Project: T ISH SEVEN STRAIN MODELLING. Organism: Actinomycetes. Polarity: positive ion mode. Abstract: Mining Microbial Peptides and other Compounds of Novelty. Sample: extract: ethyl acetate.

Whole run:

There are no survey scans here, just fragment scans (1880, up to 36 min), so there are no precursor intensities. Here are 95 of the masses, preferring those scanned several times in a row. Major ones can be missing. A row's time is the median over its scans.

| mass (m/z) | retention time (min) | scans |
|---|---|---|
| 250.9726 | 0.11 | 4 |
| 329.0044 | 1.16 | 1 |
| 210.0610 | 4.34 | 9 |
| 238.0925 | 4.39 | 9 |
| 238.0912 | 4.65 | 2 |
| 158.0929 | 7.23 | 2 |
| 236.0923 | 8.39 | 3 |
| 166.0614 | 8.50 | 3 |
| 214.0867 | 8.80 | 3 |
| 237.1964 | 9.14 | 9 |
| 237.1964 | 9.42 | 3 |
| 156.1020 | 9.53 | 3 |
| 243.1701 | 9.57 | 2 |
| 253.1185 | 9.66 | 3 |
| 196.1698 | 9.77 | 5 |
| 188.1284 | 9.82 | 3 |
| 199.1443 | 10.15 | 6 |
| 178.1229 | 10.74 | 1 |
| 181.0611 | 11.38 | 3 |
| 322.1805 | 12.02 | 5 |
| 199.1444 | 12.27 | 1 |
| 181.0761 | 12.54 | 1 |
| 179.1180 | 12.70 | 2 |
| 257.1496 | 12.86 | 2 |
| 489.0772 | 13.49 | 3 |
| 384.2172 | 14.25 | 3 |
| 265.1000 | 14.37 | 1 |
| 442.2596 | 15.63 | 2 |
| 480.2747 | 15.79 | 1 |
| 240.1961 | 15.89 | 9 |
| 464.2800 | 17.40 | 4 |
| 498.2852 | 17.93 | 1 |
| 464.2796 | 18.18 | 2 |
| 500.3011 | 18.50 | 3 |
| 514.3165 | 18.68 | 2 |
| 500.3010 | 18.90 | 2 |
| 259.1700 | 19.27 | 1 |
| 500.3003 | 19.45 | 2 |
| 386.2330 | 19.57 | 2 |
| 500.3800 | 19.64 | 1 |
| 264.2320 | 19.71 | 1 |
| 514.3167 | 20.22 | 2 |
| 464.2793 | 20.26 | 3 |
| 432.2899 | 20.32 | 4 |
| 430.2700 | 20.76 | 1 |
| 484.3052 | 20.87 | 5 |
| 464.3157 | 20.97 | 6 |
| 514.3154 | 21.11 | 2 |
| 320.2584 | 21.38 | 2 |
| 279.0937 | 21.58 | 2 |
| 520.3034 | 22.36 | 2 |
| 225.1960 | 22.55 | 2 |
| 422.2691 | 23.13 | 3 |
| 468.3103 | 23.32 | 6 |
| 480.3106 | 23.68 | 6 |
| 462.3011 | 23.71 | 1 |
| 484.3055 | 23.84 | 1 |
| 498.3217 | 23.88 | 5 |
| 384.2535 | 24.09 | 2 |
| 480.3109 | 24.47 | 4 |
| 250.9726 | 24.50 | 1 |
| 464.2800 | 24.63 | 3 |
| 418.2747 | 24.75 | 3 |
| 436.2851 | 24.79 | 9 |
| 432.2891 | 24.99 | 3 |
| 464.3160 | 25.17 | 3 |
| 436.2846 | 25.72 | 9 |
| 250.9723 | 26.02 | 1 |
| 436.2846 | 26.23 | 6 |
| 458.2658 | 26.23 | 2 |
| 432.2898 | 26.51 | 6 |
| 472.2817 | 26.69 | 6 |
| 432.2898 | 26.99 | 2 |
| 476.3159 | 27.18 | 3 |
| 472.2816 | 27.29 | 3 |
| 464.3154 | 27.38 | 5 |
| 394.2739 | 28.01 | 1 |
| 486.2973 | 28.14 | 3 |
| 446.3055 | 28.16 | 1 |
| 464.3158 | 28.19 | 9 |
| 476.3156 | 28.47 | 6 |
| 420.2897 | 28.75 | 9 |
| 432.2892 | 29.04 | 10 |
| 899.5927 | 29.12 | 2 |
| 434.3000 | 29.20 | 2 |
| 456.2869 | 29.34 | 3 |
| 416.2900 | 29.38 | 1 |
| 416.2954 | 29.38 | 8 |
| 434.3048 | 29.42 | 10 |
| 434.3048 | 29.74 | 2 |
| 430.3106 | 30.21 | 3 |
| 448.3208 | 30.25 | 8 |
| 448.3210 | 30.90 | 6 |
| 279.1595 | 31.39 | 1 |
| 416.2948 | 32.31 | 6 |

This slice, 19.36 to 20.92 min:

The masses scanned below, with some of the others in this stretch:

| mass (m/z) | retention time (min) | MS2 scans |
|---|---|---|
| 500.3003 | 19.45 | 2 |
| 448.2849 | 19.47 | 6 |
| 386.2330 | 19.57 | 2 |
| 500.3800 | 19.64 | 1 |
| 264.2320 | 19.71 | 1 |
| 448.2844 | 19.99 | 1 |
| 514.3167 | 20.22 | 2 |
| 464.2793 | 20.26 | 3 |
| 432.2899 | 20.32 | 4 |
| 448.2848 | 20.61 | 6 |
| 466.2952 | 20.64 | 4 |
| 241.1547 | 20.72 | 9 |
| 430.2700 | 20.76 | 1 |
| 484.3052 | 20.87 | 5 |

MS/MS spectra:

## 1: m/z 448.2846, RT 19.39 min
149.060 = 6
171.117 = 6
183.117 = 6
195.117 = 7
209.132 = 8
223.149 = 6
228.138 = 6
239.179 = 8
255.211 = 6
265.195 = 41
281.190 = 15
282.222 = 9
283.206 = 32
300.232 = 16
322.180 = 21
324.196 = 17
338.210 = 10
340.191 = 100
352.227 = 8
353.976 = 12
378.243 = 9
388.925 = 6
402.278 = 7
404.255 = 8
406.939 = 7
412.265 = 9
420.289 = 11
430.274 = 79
Assigned product ions: 430.274 C29H36NO2+, 340.191 C21H26NO3+, 265.195 C20H25+. Tentative composition C29H38NO3+.

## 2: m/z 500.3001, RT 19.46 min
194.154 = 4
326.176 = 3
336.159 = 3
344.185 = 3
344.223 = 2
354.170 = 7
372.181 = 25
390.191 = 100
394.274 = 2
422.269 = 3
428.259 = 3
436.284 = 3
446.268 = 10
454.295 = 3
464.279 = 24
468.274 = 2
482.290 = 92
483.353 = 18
The ion is best explained as C29H42NO6+.

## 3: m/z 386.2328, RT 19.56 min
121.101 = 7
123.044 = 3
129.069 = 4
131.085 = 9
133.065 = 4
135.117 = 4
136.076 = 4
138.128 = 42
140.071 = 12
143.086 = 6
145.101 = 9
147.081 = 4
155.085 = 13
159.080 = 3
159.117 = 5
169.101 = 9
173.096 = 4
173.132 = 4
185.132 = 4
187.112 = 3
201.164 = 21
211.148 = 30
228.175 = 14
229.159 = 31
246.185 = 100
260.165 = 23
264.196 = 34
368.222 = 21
Fragment formulas: 264.196 C16H26NO2+, 246.185 C16H24NO+, 138.128 C9H16N+. Tentative composition C23H32NO4+.

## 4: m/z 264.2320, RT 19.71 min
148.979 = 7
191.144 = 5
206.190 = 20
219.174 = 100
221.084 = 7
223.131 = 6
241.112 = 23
C17H30NO+; most likely C17H29NO as [M+H]+. No structure assigned.
Structure candidates for C17H29NO [M+H]+, most likely first: CN(C)Cc1cc(C(C)(C)C)c(O)c(C(C)(C)C)c1 (0.10); other (0.90)

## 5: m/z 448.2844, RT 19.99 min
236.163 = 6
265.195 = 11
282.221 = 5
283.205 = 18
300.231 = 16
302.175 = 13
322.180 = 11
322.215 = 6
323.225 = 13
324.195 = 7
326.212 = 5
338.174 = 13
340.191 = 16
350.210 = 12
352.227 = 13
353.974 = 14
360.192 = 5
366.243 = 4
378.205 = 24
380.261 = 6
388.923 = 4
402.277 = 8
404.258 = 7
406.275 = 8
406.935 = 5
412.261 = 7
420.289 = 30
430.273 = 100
Ion formula C29H38NO3+; adduct and structure open.

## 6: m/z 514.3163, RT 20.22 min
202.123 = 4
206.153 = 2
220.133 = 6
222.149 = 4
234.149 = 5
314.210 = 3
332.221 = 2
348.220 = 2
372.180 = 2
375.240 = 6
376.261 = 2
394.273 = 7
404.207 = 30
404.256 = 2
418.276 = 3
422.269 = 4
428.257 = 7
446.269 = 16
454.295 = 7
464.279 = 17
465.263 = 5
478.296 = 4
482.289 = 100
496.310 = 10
Ion formula C30H44NO6+; adduct and structure open.

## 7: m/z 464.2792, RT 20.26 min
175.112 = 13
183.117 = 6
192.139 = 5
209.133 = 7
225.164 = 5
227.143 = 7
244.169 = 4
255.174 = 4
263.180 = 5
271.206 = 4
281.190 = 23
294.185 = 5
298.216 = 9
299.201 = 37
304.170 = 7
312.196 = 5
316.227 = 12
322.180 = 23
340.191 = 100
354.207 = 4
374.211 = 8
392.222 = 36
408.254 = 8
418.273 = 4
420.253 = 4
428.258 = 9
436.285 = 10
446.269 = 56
Ion formula C29H38NO4+; adduct and structure open.

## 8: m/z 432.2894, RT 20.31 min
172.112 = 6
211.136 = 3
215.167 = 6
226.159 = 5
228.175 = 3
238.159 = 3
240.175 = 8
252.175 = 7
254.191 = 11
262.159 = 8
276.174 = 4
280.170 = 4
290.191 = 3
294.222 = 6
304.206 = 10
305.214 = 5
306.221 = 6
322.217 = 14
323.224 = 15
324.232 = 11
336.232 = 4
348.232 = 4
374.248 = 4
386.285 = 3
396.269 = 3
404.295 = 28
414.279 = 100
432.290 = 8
Peaks explained: 414.279 C29H36NO+, 404.295 C28H38NO+, 322.217 C22H28NO+. Tentative composition C29H38NO2+.

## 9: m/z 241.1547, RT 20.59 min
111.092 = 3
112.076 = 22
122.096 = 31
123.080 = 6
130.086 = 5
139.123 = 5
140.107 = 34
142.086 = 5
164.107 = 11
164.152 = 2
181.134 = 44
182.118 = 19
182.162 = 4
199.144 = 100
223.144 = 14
C12H21N2O3+; most likely C12H20N2O3 as [M+H]+. No structure assigned.

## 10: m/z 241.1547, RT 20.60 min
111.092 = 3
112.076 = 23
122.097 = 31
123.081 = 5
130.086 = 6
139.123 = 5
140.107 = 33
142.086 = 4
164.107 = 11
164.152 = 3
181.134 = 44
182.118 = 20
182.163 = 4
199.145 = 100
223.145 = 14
Fragment formulas: 199.145 C10H19N2O2+, 182.118 C10H16NO2+, 181.134 C10H17N2O+, 140.107 C8H14NO+, 122.097 C8H12N+, 112.076 C6H10NO+. C12H21N2O3+; most likely C12H20N2O3 as [M+H]+. No structure assigned.

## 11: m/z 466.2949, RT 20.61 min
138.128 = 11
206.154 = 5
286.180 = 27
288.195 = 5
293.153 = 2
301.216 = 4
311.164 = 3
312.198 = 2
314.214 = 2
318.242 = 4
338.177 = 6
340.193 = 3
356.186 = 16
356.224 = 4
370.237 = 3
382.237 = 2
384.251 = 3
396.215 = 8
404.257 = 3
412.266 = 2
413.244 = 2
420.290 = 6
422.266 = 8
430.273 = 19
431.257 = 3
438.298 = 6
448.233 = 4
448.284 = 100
Ion formula C29H40NO4+; adduct and structure open.

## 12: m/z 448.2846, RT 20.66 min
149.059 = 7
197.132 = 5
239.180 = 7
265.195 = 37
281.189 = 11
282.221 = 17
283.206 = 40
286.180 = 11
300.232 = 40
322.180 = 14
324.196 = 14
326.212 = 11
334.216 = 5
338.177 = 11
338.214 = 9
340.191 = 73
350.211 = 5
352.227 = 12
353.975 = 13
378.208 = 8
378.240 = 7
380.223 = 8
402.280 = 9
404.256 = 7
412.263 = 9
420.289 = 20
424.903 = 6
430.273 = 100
Tentative composition C29H38NO3+.

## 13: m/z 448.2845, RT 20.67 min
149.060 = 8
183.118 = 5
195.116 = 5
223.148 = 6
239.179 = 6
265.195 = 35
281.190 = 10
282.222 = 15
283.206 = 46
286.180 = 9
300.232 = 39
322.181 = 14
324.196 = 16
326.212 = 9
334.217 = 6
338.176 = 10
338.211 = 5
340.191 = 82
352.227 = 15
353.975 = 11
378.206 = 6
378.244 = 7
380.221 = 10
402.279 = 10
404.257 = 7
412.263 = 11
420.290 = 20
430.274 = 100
Tentative composition C29H38NO3+.

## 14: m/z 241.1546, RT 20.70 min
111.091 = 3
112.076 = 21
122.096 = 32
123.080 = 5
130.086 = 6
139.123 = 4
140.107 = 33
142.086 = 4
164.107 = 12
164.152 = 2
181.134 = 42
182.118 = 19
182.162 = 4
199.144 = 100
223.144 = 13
Ion formula C12H21N2O3+; adduct and structure open.

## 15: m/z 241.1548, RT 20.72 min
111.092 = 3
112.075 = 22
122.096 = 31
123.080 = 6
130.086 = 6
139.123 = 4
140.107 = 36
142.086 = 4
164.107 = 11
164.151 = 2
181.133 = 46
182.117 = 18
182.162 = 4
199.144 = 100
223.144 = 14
Ion formula C12H21N2O3+; adduct and structure open.

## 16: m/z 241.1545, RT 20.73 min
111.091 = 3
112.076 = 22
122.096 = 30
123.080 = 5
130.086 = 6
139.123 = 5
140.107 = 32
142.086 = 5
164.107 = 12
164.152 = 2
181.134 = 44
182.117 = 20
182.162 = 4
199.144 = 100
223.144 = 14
Peaks explained: 199.144 C10H19N2O2+, 181.134 C10H17N2O+, 140.107 C8H14NO+. Ion formula C12H21N2O3+; adduct and structure open.

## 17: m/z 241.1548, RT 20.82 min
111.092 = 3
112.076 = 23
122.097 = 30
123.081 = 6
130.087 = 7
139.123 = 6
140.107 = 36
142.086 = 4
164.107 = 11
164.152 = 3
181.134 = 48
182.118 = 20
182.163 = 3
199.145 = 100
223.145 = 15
Fragments: 199.145 C10H19N2O2+, 181.134 C10H17N2O+, 140.107 C8H14NO+. C12H21N2O3+; most likely C12H20N2O3 as [M+H]+. No structure assigned.

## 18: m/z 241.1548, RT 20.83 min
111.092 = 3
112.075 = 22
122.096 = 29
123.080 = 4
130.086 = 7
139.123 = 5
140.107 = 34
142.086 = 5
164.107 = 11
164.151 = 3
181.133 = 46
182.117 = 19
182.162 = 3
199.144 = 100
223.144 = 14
C12H21N2O3+; most likely C12H20N2O3 as [M+H]+. No structure assigned.

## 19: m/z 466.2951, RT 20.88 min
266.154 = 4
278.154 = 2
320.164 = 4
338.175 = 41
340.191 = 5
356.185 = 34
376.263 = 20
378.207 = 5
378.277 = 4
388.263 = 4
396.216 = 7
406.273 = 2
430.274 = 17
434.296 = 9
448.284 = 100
Ion formula C29H40NO4+; adduct and structure open.

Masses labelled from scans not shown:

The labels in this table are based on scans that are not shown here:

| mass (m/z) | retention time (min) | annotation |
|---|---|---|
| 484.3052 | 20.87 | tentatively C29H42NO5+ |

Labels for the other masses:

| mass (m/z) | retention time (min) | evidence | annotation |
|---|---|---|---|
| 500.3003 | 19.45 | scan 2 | C29H42NO6+ |
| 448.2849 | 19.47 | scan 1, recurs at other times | tentatively C29H38NO3+ (perhaps background, or a peak's tail) |
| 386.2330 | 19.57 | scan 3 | tentatively C23H32NO4+ |
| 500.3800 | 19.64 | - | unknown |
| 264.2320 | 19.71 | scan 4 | probably C17H29NO [M+H]+ |
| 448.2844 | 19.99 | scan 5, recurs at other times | C29H38NO3+ (perhaps background, or a peak's tail) |
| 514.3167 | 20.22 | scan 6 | C30H44NO6+ |
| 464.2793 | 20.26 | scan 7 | C29H38NO4+ |
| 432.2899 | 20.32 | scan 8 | tentatively C29H38NO2+ |
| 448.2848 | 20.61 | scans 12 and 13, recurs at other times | tentatively C29H38NO3+ (perhaps background, or a peak's tail) |
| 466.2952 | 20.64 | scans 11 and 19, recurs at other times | C29H40NO4+ (perhaps background, or a peak's tail) |
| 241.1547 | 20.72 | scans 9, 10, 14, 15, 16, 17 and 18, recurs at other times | probably C12H20N2O3 [M+H]+ (perhaps background, or a peak's tail) |
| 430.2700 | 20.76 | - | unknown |